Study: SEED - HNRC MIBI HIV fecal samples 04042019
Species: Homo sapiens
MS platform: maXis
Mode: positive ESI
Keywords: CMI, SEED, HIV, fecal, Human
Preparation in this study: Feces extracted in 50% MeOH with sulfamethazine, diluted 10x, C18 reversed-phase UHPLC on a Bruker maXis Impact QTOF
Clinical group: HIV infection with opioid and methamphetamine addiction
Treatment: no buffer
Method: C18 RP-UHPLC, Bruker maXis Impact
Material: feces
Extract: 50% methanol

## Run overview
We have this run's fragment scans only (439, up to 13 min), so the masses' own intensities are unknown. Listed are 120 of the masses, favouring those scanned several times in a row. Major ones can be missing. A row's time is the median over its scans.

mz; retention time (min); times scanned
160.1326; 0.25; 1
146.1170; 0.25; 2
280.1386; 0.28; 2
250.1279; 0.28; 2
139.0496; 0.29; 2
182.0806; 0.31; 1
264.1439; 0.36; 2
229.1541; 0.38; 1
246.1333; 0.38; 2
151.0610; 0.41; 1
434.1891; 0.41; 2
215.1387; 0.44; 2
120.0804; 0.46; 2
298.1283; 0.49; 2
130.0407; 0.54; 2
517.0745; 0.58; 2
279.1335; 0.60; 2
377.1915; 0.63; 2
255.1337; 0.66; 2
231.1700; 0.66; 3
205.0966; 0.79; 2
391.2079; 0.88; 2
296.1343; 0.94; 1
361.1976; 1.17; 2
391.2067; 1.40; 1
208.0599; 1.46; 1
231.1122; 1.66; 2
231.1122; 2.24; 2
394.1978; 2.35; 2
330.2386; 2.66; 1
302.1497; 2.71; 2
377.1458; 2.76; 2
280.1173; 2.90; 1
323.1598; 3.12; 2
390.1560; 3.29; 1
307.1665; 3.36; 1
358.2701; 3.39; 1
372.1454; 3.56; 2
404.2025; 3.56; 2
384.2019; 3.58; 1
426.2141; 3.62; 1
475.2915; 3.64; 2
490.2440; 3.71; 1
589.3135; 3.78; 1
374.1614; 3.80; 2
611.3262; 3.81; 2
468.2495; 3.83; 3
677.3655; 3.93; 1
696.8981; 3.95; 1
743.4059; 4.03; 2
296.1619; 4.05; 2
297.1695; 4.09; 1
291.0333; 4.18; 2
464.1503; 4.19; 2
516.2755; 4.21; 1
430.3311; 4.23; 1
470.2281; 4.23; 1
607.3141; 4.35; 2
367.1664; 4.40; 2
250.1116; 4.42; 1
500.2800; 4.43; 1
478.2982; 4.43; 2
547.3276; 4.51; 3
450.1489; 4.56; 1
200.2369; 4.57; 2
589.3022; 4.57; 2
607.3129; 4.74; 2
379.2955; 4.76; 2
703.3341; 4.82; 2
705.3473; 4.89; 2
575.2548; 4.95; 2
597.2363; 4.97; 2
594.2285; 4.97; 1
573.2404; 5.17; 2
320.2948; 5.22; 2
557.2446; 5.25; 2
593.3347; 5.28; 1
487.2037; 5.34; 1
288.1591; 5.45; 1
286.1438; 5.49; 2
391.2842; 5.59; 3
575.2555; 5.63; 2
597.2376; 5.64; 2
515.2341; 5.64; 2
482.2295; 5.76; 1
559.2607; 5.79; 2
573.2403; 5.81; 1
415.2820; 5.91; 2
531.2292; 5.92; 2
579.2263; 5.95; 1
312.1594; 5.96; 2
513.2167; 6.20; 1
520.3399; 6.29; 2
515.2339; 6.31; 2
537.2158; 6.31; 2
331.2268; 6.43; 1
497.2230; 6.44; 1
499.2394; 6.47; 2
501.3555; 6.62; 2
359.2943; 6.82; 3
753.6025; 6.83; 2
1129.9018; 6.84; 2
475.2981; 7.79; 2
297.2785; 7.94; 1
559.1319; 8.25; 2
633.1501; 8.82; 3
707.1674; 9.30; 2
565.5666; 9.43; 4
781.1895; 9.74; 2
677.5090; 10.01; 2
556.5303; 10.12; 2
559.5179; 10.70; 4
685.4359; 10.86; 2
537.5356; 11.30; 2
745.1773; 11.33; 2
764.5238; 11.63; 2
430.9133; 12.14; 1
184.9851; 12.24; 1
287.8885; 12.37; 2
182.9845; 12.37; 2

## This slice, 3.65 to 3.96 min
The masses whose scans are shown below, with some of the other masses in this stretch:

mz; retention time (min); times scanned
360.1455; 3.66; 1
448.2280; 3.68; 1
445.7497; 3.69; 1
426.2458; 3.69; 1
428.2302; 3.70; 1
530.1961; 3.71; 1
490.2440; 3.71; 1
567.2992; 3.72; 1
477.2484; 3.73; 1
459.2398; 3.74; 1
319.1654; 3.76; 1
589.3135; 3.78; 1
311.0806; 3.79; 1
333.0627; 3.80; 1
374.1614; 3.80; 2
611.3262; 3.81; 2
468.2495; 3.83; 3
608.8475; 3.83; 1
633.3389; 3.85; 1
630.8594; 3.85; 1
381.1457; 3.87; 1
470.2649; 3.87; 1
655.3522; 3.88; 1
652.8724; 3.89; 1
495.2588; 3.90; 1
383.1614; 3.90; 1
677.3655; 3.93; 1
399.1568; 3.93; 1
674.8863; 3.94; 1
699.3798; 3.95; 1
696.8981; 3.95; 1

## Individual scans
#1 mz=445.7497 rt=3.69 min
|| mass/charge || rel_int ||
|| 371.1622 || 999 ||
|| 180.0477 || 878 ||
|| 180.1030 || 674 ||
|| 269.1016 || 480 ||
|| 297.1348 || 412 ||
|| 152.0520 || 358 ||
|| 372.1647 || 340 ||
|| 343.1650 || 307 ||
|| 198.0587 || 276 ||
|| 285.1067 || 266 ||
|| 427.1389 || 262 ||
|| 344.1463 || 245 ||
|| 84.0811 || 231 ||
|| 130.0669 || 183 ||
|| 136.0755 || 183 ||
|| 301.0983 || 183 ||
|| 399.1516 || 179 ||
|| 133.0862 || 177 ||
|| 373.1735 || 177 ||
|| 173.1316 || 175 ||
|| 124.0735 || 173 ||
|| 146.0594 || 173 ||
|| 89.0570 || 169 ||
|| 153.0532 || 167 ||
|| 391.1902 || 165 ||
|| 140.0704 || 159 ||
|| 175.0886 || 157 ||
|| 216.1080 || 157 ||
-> By mass alone: 173.1316 C13H17+, 140.0704 C7H10NO2+, 136.0755 C8H10NO+, 84.0811 C5H10N+. No confident formula. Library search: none.

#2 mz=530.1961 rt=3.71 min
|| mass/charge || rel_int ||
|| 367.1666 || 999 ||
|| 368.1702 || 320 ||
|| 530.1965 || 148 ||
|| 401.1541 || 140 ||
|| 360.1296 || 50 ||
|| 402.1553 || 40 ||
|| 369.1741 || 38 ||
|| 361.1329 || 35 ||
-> Likely CC(=O)NC(CSC(CC#N)c1cc(C)c(Nc2ccnc(Nc3ccc(C#N)cc3)n2)c(C)c1)C(=O)O (C27H27N7O3S, [M+H]+). Estimated probability 0.79.
Peak assignments:
- 401.1541: C22H21N6S+ (C5H7NO3 lost)
- 530.1965: C27H28N7O3S+ (precursor)
Chance of each structure for C27H27N7O3S [M+H]+:
- 0.79 CC(=O)NC(CSC(CC#N)c1cc(C)c(Nc2ccnc(Nc3ccc(C#N)cc3)n2)c(C)c1)C(=O)O
- 0.21 not listed

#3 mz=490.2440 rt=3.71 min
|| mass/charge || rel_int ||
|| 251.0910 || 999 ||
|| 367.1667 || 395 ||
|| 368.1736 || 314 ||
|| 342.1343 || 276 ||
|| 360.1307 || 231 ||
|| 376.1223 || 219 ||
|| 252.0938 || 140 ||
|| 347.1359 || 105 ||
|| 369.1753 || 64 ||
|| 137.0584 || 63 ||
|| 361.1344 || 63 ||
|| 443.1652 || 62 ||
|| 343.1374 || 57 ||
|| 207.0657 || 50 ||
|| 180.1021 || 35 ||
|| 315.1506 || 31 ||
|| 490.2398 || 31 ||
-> Ion formula probably C27H32N5O4+. Estimated probability 0.52.
Peak assignments:
- 137.0584: C8H9O2+
- 207.0657: C12H7N4+
- 251.0910: C14H11N4O+
- 342.1343: C20H16N5O+ (C7H16O3 lost)
- 347.1359: C19H17N5O2+•
- 368.1736: C24H22N3O+ (C3H10N2O3 lost)
- 490.2398: C27H32N5O4+ (precursor)

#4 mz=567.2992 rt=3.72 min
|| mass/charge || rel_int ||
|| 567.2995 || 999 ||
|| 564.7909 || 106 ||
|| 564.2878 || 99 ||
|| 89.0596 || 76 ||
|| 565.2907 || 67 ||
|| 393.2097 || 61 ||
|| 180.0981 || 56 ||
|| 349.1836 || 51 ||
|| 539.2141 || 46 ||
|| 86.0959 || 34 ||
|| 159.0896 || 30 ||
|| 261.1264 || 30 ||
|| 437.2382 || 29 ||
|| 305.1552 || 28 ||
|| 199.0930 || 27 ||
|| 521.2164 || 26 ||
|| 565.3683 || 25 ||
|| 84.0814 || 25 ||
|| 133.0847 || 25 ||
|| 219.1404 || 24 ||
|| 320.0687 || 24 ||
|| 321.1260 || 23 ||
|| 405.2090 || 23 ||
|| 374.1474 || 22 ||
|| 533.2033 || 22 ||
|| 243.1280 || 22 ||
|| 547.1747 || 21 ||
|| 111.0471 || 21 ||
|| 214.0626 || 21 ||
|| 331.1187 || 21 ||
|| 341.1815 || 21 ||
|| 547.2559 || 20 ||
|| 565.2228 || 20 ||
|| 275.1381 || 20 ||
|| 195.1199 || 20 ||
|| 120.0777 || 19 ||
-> By mass alone: 89.0596 C4H9O2+, 86.0959 C5H12N+. No confident formula. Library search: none.

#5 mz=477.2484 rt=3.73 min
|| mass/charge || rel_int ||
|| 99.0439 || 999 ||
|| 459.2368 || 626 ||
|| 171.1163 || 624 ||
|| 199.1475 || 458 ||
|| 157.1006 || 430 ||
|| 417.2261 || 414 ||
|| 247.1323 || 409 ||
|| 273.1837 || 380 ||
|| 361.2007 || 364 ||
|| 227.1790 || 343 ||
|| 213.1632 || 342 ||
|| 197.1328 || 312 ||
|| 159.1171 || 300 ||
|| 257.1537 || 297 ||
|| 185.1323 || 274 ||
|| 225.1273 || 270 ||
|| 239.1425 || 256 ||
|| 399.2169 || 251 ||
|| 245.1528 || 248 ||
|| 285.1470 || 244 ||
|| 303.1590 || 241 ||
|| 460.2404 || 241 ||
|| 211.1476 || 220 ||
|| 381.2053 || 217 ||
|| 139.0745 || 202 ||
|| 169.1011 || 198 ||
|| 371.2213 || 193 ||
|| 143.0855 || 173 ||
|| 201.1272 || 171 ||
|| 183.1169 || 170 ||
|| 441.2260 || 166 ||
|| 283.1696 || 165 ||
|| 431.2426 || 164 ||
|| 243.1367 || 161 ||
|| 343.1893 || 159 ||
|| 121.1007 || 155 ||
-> C26H37O8+; most likely C26H36O8 as [M+H]+. No structure assigned. Estimated probability 0.77.
Peak assignments:
- 99.0439: C5H7O2+
- 121.1007: C9H13+
- 139.0745: C8H11O2+
- 143.0855: C11H11+
- 157.1006: C12H13+
- 159.1171: C12H15+
- 169.1011: C13H13+
- 171.1163: C13H15+
- 183.1169: C14H15+
- 185.1323: C14H17+
- 197.1328: C15H17+
- 199.1475: C15H19+
- 201.1272: C14H17O+
- 211.1476: C16H19+
- 213.1632: C16H21+
- 225.1273: C16H17O+
- 227.1790: C17H23+
- 239.1425: C17H19O+
- 243.1367: C16H19O2+
- 245.1528: C16H21O2+
- 247.1323: C15H19O3+
- 257.1537: C17H21O2+
- 273.1837: C18H25O2+
- 283.1696: C19H23O2+ (C7H14O6 lost)
- 285.1470: C18H21O3+ (C8H16O5 lost)
- 303.1590: C18H23O4+ (C8H14O4 lost)
- 343.1893: C21H27O4+ (C5H10O4 lost)
- 361.2007: C21H29O5+ (C5H8O3 lost)
- 371.2213: C23H31O4+ (C3H6O4 lost)
- 381.2053: C24H29O4+
- 399.2169: C24H31O5+ (C2H6O3 lost)
- 417.2261: C24H33O6+ (C2H4O2 lost)
- 431.2426: C25H35O6+ (CH2O2 lost)
- 441.2260: C26H33O6+ (2 H2O lost)
- 459.2368: C26H35O7+ (H2O lost)

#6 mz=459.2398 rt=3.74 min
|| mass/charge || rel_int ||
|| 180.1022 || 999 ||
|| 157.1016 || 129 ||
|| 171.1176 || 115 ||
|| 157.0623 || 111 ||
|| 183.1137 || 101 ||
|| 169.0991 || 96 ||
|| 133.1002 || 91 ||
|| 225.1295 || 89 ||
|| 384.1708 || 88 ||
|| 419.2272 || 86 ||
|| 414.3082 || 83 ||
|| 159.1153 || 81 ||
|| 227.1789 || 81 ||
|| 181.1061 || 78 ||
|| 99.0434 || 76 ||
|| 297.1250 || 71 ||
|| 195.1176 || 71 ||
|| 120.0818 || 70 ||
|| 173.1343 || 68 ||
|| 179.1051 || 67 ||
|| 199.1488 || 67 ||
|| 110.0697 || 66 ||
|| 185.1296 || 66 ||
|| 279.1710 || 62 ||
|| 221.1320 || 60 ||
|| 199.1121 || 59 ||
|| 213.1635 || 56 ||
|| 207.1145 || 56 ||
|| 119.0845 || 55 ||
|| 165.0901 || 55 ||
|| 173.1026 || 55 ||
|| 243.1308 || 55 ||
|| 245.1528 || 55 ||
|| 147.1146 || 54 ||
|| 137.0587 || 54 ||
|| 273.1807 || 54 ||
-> By mass alone: 173.1026 C6H13N4O2+, 133.1002 C10H13+, 119.0845 C9H11+. No confident formula. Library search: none.

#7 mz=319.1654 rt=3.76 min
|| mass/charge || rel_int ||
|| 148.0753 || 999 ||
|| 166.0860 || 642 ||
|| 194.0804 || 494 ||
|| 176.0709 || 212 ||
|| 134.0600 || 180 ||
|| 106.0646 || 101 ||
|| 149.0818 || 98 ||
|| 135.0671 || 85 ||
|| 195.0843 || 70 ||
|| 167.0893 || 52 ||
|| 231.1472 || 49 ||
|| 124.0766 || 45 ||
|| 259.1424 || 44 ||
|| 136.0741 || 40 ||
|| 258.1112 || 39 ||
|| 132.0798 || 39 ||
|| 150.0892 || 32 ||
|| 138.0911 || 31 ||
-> C17H23N2O4+; most likely C17H22N2O4 as [M+H]+. No structure assigned. Estimated probability 0.88.
Peak assignments:
- 106.0646: C7H8N+
- 134.0600: C8H8NO+ (C9H15NO3 lost)
- 148.0753: C9H10NO+ (C8H13NO3 lost)
- 166.0860: C9H12NO2+ (C8H11NO2 lost)
- 176.0709: C10H10NO2+ (C7H13NO2 lost)
- 194.0804: C10H12NO3+ (C7H11NO lost)
- 259.1424: C15H19N2O2+ (C2H4O2 lost)

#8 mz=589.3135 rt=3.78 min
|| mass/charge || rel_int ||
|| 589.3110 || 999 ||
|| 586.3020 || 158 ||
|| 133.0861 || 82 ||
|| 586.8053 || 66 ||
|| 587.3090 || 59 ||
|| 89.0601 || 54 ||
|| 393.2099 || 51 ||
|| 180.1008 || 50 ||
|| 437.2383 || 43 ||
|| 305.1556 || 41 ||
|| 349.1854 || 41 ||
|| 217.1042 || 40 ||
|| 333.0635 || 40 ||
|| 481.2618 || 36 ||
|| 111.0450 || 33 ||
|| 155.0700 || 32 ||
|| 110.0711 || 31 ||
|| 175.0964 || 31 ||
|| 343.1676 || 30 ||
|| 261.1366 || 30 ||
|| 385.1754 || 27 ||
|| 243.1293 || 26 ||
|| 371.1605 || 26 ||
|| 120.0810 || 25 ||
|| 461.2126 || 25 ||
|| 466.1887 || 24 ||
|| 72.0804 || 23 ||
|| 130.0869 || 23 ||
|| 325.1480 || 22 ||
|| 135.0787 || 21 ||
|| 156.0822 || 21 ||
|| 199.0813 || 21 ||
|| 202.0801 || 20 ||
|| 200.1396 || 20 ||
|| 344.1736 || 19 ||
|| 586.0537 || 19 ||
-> By mass alone: 155.0700 C8H11O3+, 133.0861 C6H13O3+, 120.0810 C8H10N+, 110.0711 C5H8N3+, 89.0601 C4H9O2+, 72.0804 C4H10N+. No confident formula. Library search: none.

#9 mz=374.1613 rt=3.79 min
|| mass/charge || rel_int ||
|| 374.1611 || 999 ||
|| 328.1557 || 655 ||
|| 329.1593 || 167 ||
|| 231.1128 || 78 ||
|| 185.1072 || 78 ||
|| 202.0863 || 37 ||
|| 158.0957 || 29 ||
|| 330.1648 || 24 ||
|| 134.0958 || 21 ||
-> Likely Cc1cc(CC(=O)O)cc(C)c1Nc1ccnc(Nc2ccc(C#N)cc2)n1 (C21H19N5O2, [M+H]+). Estimated probability 0.77.
Peak assignments:
- 158.0957: C11H12N+
- 185.1072: C12H13N2+ (C9H7N3O2 lost)
- 202.0863: C12H12NO2+ (C9H8N4 lost)
- 231.1128: C13H15N2O2+ (C8H5N3 lost)
- 328.1557: C20H18N5+ (CH2O2 lost)
- 374.1611: C21H20N5O2+ (precursor)
Chance of each structure for C21H19N5O2 [M+H]+:
- 0.77 Cc1cc(CC(=O)O)cc(C)c1Nc1ccnc(Nc2ccc(C#N)cc2)n1
- 0.23 not listed

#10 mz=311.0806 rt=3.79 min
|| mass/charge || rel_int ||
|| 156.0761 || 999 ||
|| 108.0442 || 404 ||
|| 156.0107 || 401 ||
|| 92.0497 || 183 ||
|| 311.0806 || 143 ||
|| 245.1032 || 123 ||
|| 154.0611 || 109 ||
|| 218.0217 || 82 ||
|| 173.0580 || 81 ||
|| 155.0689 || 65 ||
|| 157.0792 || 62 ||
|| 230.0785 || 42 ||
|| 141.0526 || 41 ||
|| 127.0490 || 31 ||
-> Likely Sulfadimethoxine, COc1cc(NS(=O)(=O)c2ccc(N)cc2)nc(OC)n1 (C12H14N4O4S, [M+H]+). Estimated probability 0.79. Likely class: Benzene and substituted derivatives.
Peak assignments:
- 92.0497: C6H6N+ from *c1ccc(N)cc1
- 108.0442: C6H6NO+
- 154.0611: C6H8N3O2+ from *Nc1cc(OC)nc(OC)n1
- 155.0689: C8H11O3+ (C4H4N4OS lost)
- 156.0107: C6H6NO2S+ from *S(=O)(=O)c1ccc(N)cc1
- 156.0761: C6H10N3O2+ from *Nc1cc(OC)nc(OC)n1
- 218.0217: C6H8N3O4S+ from *S(=O)(=O)Nc1cc(OC)nc(OC)n1
- 245.1032: C12H13N4O2+ (H2O2S lost)
- 311.0806: C12H15N4O4S+ (precursor)
Chance of each structure for C12H14N4O4S [M+H]+:
- 0.79 Sulfadimethoxine, COc1cc(NS(=O)(=O)c2ccc(N)cc2)nc(OC)n1
- 0.09 sulphamoprine, COc1cc(OC)nc(NS(=O)(=O)c2ccc(N)cc2)n1
- 0.05 Sulfadoxine, COc1ncnc(NS(=O)(=O)c2ccc(N)cc2)c1OC
- 0.07 not listed

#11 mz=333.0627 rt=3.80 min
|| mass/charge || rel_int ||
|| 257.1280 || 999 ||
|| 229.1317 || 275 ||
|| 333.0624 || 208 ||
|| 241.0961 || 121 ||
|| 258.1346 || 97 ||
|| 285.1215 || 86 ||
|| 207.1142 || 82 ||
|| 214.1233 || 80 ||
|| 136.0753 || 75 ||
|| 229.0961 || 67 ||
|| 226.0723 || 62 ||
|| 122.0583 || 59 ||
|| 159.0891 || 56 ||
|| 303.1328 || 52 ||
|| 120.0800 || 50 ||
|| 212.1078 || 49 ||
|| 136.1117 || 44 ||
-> Comes out with scan 10, and together they fit one molecule, C12H14N4O4S, as [M+H]+ there and [M+Na]+ here. So this ion is probably C12H14N4NaO4S+.

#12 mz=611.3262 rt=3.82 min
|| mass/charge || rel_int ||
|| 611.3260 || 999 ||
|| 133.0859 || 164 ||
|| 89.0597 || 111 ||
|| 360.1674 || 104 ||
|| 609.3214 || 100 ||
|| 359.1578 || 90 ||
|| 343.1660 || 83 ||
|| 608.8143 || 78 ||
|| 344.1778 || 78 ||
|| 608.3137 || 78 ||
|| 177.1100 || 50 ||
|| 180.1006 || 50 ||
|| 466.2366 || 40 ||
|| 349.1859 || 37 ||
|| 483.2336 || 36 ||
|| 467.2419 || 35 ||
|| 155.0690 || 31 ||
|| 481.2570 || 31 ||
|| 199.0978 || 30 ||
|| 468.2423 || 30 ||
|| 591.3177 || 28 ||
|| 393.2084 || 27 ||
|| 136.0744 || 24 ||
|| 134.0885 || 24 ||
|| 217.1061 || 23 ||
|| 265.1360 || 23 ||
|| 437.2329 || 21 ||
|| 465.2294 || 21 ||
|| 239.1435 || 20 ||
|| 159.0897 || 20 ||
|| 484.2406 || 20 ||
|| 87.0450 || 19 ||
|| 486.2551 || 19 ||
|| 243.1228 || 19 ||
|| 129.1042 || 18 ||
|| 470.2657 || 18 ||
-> Neutral losses: HF to 591.3177. By mass alone: 133.0859 C6H13O3+, 89.0597 C4H9O2+. No confident formula. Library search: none.

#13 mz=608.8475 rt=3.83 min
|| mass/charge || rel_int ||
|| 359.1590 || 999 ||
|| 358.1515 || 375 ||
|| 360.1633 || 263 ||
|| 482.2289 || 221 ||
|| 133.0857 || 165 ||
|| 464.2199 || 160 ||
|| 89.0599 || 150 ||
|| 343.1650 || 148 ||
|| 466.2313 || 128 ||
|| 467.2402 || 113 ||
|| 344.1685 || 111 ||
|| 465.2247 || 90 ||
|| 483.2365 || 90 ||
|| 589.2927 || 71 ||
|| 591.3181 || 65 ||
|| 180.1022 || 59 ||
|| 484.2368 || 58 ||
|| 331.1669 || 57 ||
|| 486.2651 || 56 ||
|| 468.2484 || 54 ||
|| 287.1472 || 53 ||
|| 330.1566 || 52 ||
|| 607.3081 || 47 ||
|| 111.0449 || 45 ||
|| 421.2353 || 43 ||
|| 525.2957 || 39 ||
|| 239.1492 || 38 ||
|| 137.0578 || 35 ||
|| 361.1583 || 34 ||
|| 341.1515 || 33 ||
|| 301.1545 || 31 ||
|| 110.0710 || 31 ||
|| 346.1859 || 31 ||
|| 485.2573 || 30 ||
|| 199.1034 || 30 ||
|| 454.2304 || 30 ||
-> By mass alone: 133.0857 C6H13O3+, 89.0599 C4H9O2+. No confident formula. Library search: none.

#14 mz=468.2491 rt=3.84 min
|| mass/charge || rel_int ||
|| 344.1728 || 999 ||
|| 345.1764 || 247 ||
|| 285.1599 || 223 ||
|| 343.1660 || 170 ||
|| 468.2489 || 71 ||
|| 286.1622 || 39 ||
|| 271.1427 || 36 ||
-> The ion is C26H34N3O5+. Possibly formed in the source. Estimated probability 0.96.
Peak assignments:
- 285.1599: C17H21N2O2+ (C9H13NO3 lost)
- 344.1728: C19H24N2O4+•
- 468.2489: C26H34N3O5+ (precursor)

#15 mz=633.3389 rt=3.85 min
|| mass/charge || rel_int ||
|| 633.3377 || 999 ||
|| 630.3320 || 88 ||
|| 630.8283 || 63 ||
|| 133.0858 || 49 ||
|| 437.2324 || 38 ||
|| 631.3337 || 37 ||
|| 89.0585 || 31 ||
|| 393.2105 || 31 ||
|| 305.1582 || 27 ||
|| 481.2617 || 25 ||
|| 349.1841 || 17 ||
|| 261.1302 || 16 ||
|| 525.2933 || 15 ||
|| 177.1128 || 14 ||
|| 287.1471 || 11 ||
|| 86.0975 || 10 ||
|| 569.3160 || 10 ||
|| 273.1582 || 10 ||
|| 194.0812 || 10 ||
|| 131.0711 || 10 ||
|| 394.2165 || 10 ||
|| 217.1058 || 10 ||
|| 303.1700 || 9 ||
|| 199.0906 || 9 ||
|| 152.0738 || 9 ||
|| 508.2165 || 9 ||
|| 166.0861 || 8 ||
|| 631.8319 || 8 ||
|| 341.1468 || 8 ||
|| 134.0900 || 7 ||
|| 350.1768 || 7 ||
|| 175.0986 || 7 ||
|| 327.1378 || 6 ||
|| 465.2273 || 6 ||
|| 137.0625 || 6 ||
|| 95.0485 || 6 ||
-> By mass alone: 166.0861 C9H12NO2+, 133.0858 C6H13O3+. No confident formula. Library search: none.

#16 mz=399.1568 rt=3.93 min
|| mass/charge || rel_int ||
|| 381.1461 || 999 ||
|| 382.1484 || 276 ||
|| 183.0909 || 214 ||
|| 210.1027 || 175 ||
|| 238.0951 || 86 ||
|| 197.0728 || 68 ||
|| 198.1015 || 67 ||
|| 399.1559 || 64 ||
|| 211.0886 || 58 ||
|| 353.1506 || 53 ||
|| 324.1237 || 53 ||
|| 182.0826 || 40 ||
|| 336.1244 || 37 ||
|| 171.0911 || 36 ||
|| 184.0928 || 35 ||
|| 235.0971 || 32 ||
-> C22H19N6O2+; most likely C22H18N6O2 as [M+H]+. No structure assigned. Estimated probability 0.89.
Peak assignments:
- 183.0909: C12H11N2+
- 198.1015: C12H12N3+
- 210.1027: C13H12N3+ (C9H7N3O2 lost)
- 324.1237: C20H14N5+ (C2H5NO2 lost)
- 353.1506: C21H17N6+ (CH2O2 lost)
- 381.1461: C22H17N6O+ (H2O lost)
- 399.1559: C22H19N6O2+ (precursor)
Chance of each structure for C22H18N6O2 [M+H]+:
- 0.16 Cc1cc(C=CC#N)cc(CO)c1Nc1nc(Nc2ccc(C#N)cc2)ncc1O (in silico)
- 0.03 Cc1cc(C=CC#N)cc(CO)c1N=c1ccn(O)c(Nc2ccc(C#N)cc2)n1 (in silico)
- 0.81 not listed

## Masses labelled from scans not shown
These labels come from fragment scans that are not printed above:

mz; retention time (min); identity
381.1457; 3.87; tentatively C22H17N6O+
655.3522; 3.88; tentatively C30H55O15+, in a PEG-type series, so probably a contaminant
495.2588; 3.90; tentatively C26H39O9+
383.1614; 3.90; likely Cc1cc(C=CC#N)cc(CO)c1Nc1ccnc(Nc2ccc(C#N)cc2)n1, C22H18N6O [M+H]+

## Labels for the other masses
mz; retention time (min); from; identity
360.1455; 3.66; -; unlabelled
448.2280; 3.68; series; likely a PEG-type polymer or detergent, in a series 44.026 Da apart in neutral mass
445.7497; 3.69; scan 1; unlabelled
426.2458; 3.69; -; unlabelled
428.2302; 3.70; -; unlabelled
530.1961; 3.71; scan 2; likely CC(=O)NC(CSC(CC#N)c1cc(C)c(Nc2ccnc(Nc3ccc(C#N)cc3)n2)c(C)c1)C(=O)O, C27H27N7O3S [M+H]+
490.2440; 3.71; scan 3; tentatively C27H32N5O4+
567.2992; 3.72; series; likely a PEG-type polymer or detergent, in a series 44.026 Da apart in neutral mass
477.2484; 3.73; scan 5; probably C26H36O8 [M+H]+
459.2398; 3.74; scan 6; unlabelled
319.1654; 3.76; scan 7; probably C17H22N2O4 [M+H]+
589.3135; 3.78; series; likely a PEG-type polymer or detergent, in a series 44.026 Da apart in neutral mass
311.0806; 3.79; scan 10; likely Sulfadimethoxine, C12H14N4O4S [M+H]+, often an added standard
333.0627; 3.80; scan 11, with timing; probably [M+Na]+ of the molecule that gives 311.0806 (likely Sulfadimethoxine), often an added standard
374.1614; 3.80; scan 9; likely Cc1cc(CC(=O)O)cc(C)c1Nc1ccnc(Nc2ccc(C#N)cc2)n1, C21H19N5O2 [M+H]+
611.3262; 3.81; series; likely a PEG-type polymer or detergent, in a series 44.026 Da apart in neutral mass
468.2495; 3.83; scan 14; probably C26H34N3O5+
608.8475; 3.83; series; likely a PEG-type polymer or detergent, in a series 44.026 Da apart in neutral mass
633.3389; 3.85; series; likely a PEG-type polymer or detergent, in a series 44.026 Da apart in neutral mass
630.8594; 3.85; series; likely a PEG-type polymer or detergent, in a series 44.026 Da apart in neutral mass
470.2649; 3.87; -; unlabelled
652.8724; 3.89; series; likely a PEG-type polymer or detergent, in a series 44.026 Da apart in neutral mass
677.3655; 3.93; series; likely a PEG-type polymer or detergent, in a series 44.026 Da apart in neutral mass
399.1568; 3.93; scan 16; probably C22H18N6O2 [M+H]+
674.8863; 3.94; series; likely a PEG-type polymer or detergent, in a series 44.026 Da apart in neutral mass
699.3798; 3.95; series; likely a PEG-type polymer or detergent, in a series 44.026 Da apart in neutral mass
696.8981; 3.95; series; likely a PEG-type polymer or detergent, in a series 44.026 Da apart in neutral mass

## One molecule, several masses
- At 3.79 min, 2 masses probably come from one molecule, likely Sulfadimethoxine (C12H14N4O4S), often an added standard: 311.0806 [M+H]+ and 333.0627 [M+Na]+.